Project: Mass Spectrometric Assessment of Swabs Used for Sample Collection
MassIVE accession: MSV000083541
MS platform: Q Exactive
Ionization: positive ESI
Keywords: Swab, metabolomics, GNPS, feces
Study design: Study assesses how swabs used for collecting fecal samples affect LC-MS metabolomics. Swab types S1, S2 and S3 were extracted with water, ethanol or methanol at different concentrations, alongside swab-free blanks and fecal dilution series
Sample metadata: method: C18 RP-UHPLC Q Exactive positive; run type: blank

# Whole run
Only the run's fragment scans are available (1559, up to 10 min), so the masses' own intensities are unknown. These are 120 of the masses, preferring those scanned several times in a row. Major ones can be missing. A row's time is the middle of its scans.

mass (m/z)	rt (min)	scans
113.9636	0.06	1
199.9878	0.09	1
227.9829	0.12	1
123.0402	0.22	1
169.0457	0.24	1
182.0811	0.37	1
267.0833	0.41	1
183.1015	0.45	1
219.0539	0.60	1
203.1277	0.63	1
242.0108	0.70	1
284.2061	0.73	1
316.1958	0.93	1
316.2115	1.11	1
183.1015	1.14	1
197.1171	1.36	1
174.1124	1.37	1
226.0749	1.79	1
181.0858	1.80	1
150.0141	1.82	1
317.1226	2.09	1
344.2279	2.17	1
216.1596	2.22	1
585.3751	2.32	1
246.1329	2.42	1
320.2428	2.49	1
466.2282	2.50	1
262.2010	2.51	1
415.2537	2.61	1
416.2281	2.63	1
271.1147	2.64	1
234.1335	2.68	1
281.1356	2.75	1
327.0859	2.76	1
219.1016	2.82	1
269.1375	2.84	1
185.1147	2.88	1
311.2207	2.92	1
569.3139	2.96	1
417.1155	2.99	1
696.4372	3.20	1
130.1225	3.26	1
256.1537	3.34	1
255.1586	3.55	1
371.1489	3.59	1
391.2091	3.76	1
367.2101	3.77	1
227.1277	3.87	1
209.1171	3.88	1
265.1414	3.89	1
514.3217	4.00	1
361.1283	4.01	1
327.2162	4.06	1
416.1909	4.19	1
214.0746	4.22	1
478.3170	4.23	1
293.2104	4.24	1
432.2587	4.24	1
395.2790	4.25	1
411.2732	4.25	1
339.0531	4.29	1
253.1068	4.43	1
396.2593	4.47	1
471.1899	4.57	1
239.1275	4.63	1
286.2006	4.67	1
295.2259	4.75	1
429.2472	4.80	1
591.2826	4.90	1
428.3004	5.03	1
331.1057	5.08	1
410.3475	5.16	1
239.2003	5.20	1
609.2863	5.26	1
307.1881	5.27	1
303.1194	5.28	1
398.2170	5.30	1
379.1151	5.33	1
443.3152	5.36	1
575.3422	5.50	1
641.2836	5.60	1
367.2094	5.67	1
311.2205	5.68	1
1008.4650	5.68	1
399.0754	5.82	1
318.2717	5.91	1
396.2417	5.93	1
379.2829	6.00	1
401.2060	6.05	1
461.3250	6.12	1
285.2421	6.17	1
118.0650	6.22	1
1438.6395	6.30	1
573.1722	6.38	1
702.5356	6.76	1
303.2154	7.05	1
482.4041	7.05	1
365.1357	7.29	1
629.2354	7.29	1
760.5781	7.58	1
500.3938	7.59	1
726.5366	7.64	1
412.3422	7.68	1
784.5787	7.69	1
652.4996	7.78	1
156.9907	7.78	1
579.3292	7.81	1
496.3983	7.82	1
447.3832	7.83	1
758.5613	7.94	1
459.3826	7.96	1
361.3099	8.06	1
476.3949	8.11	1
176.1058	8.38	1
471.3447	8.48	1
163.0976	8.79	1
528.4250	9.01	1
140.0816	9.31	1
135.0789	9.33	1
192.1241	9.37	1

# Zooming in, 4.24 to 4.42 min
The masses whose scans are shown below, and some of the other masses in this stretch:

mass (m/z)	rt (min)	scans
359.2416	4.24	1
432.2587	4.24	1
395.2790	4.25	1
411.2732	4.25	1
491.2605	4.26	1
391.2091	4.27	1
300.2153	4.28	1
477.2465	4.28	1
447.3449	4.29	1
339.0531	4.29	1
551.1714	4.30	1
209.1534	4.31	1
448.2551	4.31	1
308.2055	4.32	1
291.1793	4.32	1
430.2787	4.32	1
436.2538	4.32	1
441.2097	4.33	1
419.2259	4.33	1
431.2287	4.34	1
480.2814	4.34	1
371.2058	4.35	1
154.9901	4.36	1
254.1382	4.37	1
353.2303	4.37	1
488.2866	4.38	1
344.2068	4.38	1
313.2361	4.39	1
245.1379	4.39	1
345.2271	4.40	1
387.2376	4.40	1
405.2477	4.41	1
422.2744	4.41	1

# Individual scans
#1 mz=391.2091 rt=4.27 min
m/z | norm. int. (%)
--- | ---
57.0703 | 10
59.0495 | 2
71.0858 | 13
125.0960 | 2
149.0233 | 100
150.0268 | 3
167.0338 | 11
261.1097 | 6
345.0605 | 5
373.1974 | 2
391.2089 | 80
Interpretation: Ion C20H32NaO6+, likely [M+Na]+ of C20H32O6; structure open. This scan alone may not settle the call. Estimated probability 0.86.
Peak formulas, by exact mass:
57.0703 C4H9+
71.0858 C5H11+
149.0233 C8H5O3+
167.0338 C8H7O4+
261.1097 C13H18NaO4+ (C7H14O2 lost)
391.2089 C20H32NaO6+ (precursor)

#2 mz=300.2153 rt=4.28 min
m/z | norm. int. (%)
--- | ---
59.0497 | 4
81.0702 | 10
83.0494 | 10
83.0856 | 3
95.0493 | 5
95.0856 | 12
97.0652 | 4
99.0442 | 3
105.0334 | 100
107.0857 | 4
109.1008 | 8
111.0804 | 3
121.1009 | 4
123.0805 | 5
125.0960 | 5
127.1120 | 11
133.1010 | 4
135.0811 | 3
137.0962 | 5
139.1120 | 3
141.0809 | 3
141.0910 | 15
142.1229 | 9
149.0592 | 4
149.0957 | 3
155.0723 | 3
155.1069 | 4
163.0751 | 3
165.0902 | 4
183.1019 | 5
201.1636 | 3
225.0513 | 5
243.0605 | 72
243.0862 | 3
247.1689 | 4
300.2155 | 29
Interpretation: Best ion formula, uncertain: C16H30NO4+. This scan alone may not settle the call. Estimated probability 0.85.
Peak formulas, by exact mass:
59.0497 C3H7O+
81.0702 C6H9+
83.0494 C5H7O+
95.0493 C6H7O+
95.0856 C7H11+
97.0652 C6H9O+
105.0334 C7H5O+
107.0857 C8H11+ (C8H19NO4 lost)
109.1008 C8H13+ (C8H17NO4 lost)
123.0805 C8H11O+ (C8H19NO3 lost)
125.0960 C8H13O+ (C8H17NO3 lost)
127.1120 C8H15O+ (C8H15NO3 lost)
137.0962 C9H13O+ (C7H17NO3 lost)
141.0910 C8H13O2+ (C8H17NO2 lost)
142.1229 C8H16NO+ (C8H14O3 lost)
149.0592 C9H9O2+
165.0902 C10H13O2+
183.1019 C10H15O3+ (C6H15NO lost)
247.1689 C16H23O2+ (2 H2O + NH3 lost)
300.2155 C16H30NO4+ (precursor)

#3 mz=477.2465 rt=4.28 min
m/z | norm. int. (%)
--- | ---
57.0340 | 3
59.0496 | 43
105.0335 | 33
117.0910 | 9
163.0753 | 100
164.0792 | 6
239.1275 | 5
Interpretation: Ion C26H37O8+, likely [2M+H]+ of C13H18O4; structure open. This ion alone may not settle the call. Estimated probability 0.90.
Peak formulas, by exact mass:
59.0496 C3H7O+
105.0335 C7H5O+
117.0910 C6H13O2+
163.0753 C10H11O2+
239.1275 C13H19O4+

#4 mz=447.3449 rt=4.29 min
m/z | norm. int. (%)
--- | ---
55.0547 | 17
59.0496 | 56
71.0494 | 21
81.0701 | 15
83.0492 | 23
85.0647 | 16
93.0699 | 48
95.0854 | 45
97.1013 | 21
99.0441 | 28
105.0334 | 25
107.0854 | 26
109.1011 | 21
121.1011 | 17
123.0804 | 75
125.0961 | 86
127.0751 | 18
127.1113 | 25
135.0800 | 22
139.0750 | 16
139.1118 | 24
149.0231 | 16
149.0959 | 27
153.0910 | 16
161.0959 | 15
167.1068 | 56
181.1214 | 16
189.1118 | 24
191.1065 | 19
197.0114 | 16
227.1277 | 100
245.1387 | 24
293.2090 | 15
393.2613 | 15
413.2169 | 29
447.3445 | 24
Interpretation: Ranked ion formulas (unconfirmed): C28H47O4+ 0.51. Under C28H47O4+: assigned product ions: 227.1277 C12H19O4+, 191.1065 C12H15O2+, 189.1118 C9H17O4+, 181.1214 C11H17O2+, 167.1068 C10H15O2+, 161.0959 C11H13O+, 153.0910 C9H13O2+, 149.0959 C10H13O+, 149.0231 C8H5O3+, 139.1118 C9H15O+, 139.0750 C8H11O2+, 135.0800 C9H11O+, 127.1113 C8H15O+, 127.0751 C7H11O2+, 125.0961 C8H13O+, 123.0804 C8H11O+, 121.1011 C9H13+, 109.1011 C8H13+, 107.0854 C8H11+, 105.0334 C7H5O+, 99.0441 C5H7O2+, 97.1013 C7H13+, 95.0854 C7H11+, 93.0699 C7H9+, 85.0647 C5H9O+, 83.0492 C5H7O+, 81.0701 C6H9+, 71.0494 C4H7O+, 59.0496 C3H7O+, 55.0547 C4H7+. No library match.

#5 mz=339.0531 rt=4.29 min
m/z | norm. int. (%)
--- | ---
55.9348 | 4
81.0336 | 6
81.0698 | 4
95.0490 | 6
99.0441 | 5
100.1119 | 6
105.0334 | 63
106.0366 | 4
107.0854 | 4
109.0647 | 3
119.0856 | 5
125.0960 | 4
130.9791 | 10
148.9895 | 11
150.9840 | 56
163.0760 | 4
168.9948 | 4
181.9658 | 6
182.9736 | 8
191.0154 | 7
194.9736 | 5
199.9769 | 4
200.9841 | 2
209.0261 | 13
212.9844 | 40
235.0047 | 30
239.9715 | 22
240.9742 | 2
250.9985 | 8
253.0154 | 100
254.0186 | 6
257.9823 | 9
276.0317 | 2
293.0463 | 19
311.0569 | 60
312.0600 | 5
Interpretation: Probably not a sample metabolite as such: iron adduct ion, FeC14H19O6+. Estimated probability 0.56.

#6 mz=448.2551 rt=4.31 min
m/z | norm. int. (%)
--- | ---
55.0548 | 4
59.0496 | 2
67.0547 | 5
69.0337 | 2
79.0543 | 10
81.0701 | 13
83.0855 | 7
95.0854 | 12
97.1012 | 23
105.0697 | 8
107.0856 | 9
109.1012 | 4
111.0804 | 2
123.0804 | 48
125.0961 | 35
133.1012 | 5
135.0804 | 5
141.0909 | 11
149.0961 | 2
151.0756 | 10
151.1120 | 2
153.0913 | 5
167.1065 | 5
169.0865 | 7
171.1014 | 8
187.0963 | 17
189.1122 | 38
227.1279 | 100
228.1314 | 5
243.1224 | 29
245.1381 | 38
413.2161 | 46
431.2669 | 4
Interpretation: Best ion formula, uncertain: C21H38NO9+.
Peak formulas, by exact mass:
67.0547 C5H7+
79.0543 C6H7+
81.0701 C6H9+
83.0855 C6H11+
95.0854 C7H11+
97.1012 C7H13+
105.0697 C8H9+
107.0856 C8H11+
109.1012 C8H13+
123.0804 C8H11O+
125.0961 C8H13O+
133.1012 C10H13+
135.0804 C9H11O+
141.0909 C8H13O2+
151.0756 C9H11O2+
153.0913 C9H13O2+
167.1065 C10H15O2+
169.0865 C9H13O3+
171.1014 C9H15O3+
187.0963 C9H15O4+
189.1122 C9H17O4+
227.1279 C12H19O4+
243.1224 C12H19O5+
245.1381 C12H21O5+
413.2161 C21H33O8+ (H2O + NH3 lost)

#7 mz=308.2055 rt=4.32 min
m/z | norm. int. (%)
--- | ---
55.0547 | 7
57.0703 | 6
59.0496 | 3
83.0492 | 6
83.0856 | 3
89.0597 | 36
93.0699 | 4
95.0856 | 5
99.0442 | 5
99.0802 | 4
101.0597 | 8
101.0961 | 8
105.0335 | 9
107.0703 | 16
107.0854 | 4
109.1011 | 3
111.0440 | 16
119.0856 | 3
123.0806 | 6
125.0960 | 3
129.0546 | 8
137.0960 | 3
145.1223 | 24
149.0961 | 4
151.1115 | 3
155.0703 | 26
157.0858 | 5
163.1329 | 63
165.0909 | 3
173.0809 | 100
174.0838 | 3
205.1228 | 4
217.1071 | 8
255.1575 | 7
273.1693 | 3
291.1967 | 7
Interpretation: Ion formula C14H30NO6+; adduct and structure open. Estimated probability 1.00.
Peak formulas, by exact mass:
55.0547 C4H7+
57.0703 C4H9+
83.0492 C5H7O+
89.0597 C4H9O2+
93.0699 C7H9+
95.0856 C7H11+
99.0442 C5H7O2+
101.0597 C5H9O2+
101.0961 C6H13O+
105.0335 C7H5O+
107.0703 C4H11O3+
107.0854 C8H11+
111.0440 C6H7O2+
123.0806 C8H11O+
129.0546 C6H9O3+
145.1223 C8H17O2+ (C6H13NO4 lost)
155.0703 C8H11O3+
157.0858 C8H13O3+
163.1329 C8H19O3+ (C6H11NO3 lost)
205.1228 C13H17O2+

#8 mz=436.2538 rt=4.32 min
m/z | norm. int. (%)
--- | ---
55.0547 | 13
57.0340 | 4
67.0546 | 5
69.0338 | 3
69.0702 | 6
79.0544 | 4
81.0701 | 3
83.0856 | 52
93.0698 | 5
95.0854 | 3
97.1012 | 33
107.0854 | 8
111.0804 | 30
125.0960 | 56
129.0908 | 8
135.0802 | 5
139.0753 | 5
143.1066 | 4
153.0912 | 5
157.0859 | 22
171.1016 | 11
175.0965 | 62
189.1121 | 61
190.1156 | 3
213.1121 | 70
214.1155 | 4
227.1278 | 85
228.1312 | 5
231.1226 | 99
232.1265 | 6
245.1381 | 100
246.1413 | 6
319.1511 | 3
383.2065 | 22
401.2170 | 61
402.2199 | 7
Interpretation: Best ion formula, uncertain: C20H38NO9+.
Peak formulas, by exact mass:
55.0547 C4H7+
57.0340 C3H5O+
67.0546 C5H7+
69.0702 C5H9+
83.0856 C6H11+
93.0698 C7H9+
97.1012 C7H13+
107.0854 C8H11+
111.0804 C7H11O+
125.0960 C8H13O+
129.0908 C7H13O2+
135.0802 C9H11O+
139.0753 C8H11O2+
143.1066 C8H15O2+
153.0912 C9H13O2+
157.0859 C8H13O3+
171.1016 C9H15O3+
175.0965 C8H15O4+
189.1121 C9H17O4+
213.1121 C11H17O4+
227.1278 C12H19O4+
231.1226 C11H19O5+
245.1381 C12H21O5+ (C8H17NO4 lost)
383.2065 C20H31O7+ (2 H2O + NH3 lost)
401.2170 C20H33O8+ (H2O + NH3 lost)

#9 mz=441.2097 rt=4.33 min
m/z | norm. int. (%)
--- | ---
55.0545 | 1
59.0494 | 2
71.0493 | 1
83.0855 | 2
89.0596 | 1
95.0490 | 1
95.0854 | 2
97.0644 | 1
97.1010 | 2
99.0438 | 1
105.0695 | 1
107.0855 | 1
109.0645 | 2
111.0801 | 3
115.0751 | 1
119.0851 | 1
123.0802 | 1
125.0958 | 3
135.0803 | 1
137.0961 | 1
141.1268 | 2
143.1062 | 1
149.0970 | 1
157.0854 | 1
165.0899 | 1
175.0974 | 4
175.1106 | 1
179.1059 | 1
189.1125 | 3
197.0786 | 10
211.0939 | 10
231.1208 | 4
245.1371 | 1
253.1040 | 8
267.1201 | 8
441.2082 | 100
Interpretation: Best ion formula, uncertain: C20H34NaO9+.
Peak formulas, by exact mass:
55.0545 C4H7+
59.0494 C3H7O+
71.0493 C4H7O+
83.0855 C6H11+
89.0596 C4H9O2+
95.0490 C6H7O+
95.0854 C7H11+
97.0644 C6H9O+
97.1010 C7H13+
99.0438 C5H7O2+
105.0695 C8H9+
107.0855 C8H11+
109.0645 C7H9O+
111.0801 C7H11O+
115.0751 C6H11O2+
119.0851 C9H11+
123.0802 C8H11O+
125.0958 C8H13O+
135.0803 C9H11O+
137.0961 C9H13O+
141.1268 C9H17O+
143.1062 C8H15O2+
149.0970 C10H13O+
157.0854 C8H13O3+
175.0974 C8H15O4+
179.1059 C11H15O2+
189.1125 C9H17O4+
197.0786 C8H14NaO4+
211.0939 C9H16NaO4+
231.1208 C9H20NaO5+
253.1040 C11H18NaO5+ (C9H16O4 lost)
267.1201 C12H20NaO5+ (C8H14O4 lost)
441.2082 C20H34NaO9+ (precursor)

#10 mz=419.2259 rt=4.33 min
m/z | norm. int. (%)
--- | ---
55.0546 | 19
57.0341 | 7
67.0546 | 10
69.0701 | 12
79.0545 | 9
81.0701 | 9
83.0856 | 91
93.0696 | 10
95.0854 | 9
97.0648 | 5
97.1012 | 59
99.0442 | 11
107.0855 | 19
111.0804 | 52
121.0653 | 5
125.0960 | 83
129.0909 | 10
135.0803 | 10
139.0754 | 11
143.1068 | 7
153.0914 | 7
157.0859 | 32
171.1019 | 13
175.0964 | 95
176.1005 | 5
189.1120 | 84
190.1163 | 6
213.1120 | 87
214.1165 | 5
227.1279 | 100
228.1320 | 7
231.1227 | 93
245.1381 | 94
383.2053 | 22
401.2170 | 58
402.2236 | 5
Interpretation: Best ion formula, uncertain: C20H35O9+.
Peak formulas, by exact mass:
55.0546 C4H7+
57.0341 C3H5O+
67.0546 C5H7+
69.0701 C5H9+
79.0545 C6H7+
81.0701 C6H9+
83.0856 C6H11+
93.0696 C7H9+
95.0854 C7H11+
97.0648 C6H9O+
97.1012 C7H13+
99.0442 C5H7O2+
107.0855 C8H11+
111.0804 C7H11O+
121.0653 C8H9O+
125.0960 C8H13O+
129.0909 C7H13O2+
135.0803 C9H11O+
139.0754 C8H11O2+
143.1068 C8H15O2+
153.0914 C9H13O2+
157.0859 C8H13O3+
171.1019 C9H15O3+
175.0964 C8H15O4+
189.1120 C9H17O4+
213.1120 C11H17O4+
227.1279 C12H19O4+ (C8H16O5 lost)
231.1227 C11H19O5+ (C9H16O4 lost)
245.1381 C12H21O5+ (C8H14O4 lost)
383.2053 C20H31O7+ (2 H2O lost)
401.2170 C20H33O8+ (H2O lost)

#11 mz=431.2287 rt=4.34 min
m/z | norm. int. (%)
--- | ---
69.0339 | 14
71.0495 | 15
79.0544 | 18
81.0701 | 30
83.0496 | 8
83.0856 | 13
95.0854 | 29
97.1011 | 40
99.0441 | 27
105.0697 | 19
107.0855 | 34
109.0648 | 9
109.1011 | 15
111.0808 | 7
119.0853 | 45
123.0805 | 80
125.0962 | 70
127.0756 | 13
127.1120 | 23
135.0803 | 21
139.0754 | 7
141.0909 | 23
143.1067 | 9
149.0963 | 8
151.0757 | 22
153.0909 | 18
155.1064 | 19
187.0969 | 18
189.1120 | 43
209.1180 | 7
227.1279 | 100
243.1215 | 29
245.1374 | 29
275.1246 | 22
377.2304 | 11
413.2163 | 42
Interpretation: Best ion formula, uncertain: C21H35O9+.
Peak formulas, by exact mass:
69.0339 C4H5O+
71.0495 C4H7O+
79.0544 C6H7+
81.0701 C6H9+
83.0496 C5H7O+
83.0856 C6H11+
95.0854 C7H11+
97.1011 C7H13+
99.0441 C5H7O2+
105.0697 C8H9+
107.0855 C8H11+
109.0648 C7H9O+
109.1011 C8H13+
111.0808 C7H11O+
119.0853 C9H11+
123.0805 C8H11O+
125.0962 C8H13O+
127.0756 C7H11O2+
127.1120 C8H15O+
135.0803 C9H11O+
139.0754 C8H11O2+
141.0909 C8H13O2+
143.1067 C8H15O2+
149.0963 C10H13O+
151.0757 C9H11O2+
153.0909 C9H13O2+
155.1064 C9H15O2+
187.0969 C9H15O4+
189.1120 C9H17O4+
209.1180 C12H17O3+
227.1279 C12H19O4+
243.1215 C12H19O5+ (C9H16O4 lost)
245.1374 C12H21O5+ (C9H14O4 lost)
413.2163 C21H33O8+ (H2O lost)

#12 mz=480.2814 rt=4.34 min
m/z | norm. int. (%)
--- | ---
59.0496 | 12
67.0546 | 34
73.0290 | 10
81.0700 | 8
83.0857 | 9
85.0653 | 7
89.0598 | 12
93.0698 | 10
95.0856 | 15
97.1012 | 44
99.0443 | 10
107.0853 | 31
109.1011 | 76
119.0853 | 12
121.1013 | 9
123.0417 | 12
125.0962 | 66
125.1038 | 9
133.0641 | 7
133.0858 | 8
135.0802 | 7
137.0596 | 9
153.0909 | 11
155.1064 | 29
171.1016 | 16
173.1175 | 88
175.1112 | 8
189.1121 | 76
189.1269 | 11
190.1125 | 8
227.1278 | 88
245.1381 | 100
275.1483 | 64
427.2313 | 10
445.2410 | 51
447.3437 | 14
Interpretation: Best ion formula, uncertain: C22H42NO10+.
Peak formulas, by exact mass:
59.0496 C3H7O+
67.0546 C5H7+
73.0290 C3H5O2+
81.0700 C6H9+
83.0857 C6H11+
85.0653 C5H9O+
89.0598 C4H9O2+
93.0698 C7H9+
95.0856 C7H11+
97.1012 C7H13+
99.0443 C5H7O2+
107.0853 C8H11+
109.1011 C8H13+
119.0853 C9H11+
121.1013 C9H13+
125.0962 C8H13O+
133.0641 C9H9O+
133.0858 C6H13O3+
135.0802 C9H11O+
137.0596 C8H9O2+
153.0909 C9H13O2+
155.1064 C9H15O2+
171.1016 C9H15O3+
173.1175 C9H17O3+
175.1112 C12H15O+
189.1121 C9H17O4+
189.1269 C13H17O+
227.1278 C12H19O4+
245.1381 C12H21O5+
275.1483 C13H23O6+
427.2313 C22H35O8+ (2 H2O + NH3 lost)
445.2410 C22H37O9+ (H2O + NH3 lost)

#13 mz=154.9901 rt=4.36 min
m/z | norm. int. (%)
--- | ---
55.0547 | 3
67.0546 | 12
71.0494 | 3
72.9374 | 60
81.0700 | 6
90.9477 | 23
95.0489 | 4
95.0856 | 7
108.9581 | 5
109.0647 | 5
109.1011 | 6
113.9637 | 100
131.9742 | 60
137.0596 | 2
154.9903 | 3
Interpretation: Reads as inorganic or metal-containing ion. Estimated probability 0.80.

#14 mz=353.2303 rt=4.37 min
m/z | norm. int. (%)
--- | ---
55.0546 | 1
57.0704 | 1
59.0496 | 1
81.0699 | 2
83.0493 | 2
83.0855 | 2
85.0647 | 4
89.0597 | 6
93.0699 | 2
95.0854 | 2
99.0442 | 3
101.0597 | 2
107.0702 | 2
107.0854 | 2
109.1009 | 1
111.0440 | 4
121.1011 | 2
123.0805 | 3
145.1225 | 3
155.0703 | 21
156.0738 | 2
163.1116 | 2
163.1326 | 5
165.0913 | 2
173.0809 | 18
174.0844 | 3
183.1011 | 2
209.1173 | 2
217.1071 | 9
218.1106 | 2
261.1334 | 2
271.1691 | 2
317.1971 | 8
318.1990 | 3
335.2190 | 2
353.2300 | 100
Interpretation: Best ion formula, uncertain: C20H33O5+. The call may need more than this one scan. Estimated probability 0.76.
Peak formulas, by exact mass:
55.0546 C4H7+
57.0704 C4H9+
59.0496 C3H7O+
81.0699 C6H9+
83.0493 C5H7O+
83.0855 C6H11+
85.0647 C5H9O+
93.0699 C7H9+
95.0854 C7H11+
99.0442 C5H7O2+
101.0597 C5H9O2+
107.0702 C4H11O3+
107.0854 C8H11+
109.1009 C8H13+
111.0440 C6H7O2+
121.1011 C9H13+
123.0805 C8H11O+
145.1225 C8H17O2+
155.0703 C8H11O3+ (C12H22O2 lost)
163.1116 C11H15O+ (C9H18O4 lost)
163.1326 C8H19O3+ (C12H14O2 lost)
165.0913 C10H13O2+ (C10H20O3 lost)
173.0809 C8H13O4+ (C12H20O lost)
183.1011 C10H15O3+ (C10H18O2 lost)
209.1173 C12H17O3+ (C8H16O2 lost)
217.1071 C10H17O5+ (C10H16 lost)
271.1691 C18H23O2+
353.2300 C20H33O5+ (precursor)

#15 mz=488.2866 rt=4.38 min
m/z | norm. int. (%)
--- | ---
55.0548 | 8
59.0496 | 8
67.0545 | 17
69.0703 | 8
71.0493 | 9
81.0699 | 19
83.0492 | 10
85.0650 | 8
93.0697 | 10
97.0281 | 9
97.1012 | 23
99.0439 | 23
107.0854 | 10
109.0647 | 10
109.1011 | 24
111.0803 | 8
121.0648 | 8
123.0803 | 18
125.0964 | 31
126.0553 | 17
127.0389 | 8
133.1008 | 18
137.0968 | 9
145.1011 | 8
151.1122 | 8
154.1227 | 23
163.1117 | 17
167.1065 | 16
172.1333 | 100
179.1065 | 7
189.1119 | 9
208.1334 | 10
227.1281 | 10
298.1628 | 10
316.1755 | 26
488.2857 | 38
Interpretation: Fragments with one fitting formula: 172.1333 C9H18NO2+, 163.1117 C11H15O+, 154.1227 C9H16NO+, 151.1122 C10H15O+, 145.1011 C11H13+, 137.0968 C9H13O+, 133.1008 C10H13+, 127.0389 C6H7O3+, 126.0553 C6H8NO2+, 125.0964 C8H13O+, 123.0803 C8H11O+, 121.0648 C8H9O+, 109.1011 C8H13+, 109.0647 C7H9O+, 107.0854 C8H11+, 97.1012 C7H13+, 93.0697 C7H9+, 85.0650 C5H9O+, 83.0492 C5H7O+, 81.0699 C6H9+, 71.0493 C4H7O+, 69.0703 C5H9+, 67.0545 C5H7+, 59.0496 C3H7O+, 55.0548 C4H7+. Ranked ion formulas (unconfirmed): C24H42NO9+ 0.23. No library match.

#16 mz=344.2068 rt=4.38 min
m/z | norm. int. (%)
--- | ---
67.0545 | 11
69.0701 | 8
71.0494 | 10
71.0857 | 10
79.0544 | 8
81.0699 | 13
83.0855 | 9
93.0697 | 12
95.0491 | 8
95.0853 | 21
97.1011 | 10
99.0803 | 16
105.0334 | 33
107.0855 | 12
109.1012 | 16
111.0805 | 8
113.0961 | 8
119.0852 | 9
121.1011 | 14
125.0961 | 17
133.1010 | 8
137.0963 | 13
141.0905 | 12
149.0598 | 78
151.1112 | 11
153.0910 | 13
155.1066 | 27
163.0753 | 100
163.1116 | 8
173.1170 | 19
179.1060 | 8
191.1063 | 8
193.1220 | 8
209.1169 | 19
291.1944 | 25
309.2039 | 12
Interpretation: Best ion formula, uncertain: C17H30NO6+. This ion alone may not settle the call. Estimated probability 0.65.
Peak formulas, by exact mass:
67.0545 C5H7+
69.0701 C5H9+
71.0494 C4H7O+
71.0857 C5H11+
79.0544 C6H7+
81.0699 C6H9+
83.0855 C6H11+
93.0697 C7H9+
95.0491 C6H7O+
95.0853 C7H11+
97.1011 C7H13+
99.0803 C6H11O+
105.0334 C7H5O+
107.0855 C8H11+
109.1012 C8H13+
111.0805 C7H11O+
113.0961 C7H13O+
119.0852 C9H11+
121.1011 C9H13+
125.0961 C8H13O+
133.1010 C10H13+
137.0963 C9H13O+
141.0905 C8H13O2+
149.0598 C9H9O2+
151.1112 C10H15O+ (C7H15NO5 lost)
153.0910 C9H13O2+ (C8H17NO4 lost)
155.1066 C9H15O2+ (C8H15NO4 lost)
163.0753 C10H11O2+
163.1116 C11H15O+ (C6H15NO5 lost)
173.1170 C9H17O3+ (C8H13NO3 lost)
179.1060 C11H15O2+ (C6H15NO4 lost)
193.1220 C12H17O2+ (C5H13NO4 lost)
209.1169 C12H17O3+ (C5H13NO3 lost)

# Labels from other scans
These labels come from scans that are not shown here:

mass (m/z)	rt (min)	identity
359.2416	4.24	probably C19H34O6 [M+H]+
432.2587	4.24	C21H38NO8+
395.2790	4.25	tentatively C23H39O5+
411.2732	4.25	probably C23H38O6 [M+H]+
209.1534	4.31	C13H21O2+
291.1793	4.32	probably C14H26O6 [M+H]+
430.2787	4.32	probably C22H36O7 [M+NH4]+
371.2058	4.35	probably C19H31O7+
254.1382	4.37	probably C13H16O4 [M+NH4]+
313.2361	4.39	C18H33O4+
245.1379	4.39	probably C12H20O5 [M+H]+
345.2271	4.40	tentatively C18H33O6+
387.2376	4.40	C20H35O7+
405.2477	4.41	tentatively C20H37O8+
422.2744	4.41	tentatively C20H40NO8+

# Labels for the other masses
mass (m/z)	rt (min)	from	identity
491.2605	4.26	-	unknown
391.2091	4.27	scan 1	probably C20H32O6 [M+Na]+
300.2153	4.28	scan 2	tentatively C16H30NO4+
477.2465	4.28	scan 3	probably C13H18O4 [2M+H]+
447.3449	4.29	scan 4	unknown
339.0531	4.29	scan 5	probably an iron adduct ion
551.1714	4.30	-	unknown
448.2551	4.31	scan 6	tentatively C21H38NO9+
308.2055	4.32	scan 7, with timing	probably [M+NH4]+ of the molecule that gives 291.1793 (C14H26O6)
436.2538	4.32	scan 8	tentatively C20H38NO9+
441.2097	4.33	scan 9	tentatively C20H34NaO9+
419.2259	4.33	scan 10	tentatively C20H35O9+
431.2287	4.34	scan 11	tentatively C21H35O9+
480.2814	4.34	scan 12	tentatively C22H42NO10+
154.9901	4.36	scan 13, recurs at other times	probably an inorganic or metal-containing ion (perhaps background, or a peak's tail)
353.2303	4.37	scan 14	tentatively C20H33O5+
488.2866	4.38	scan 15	unknown
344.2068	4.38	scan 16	tentatively C17H30NO6+

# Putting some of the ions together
- At 4.32 min, 2 masses probably come from one molecule, C14H26O6: 291.1793 [M+H]+ and 308.2055 [M+NH4]+.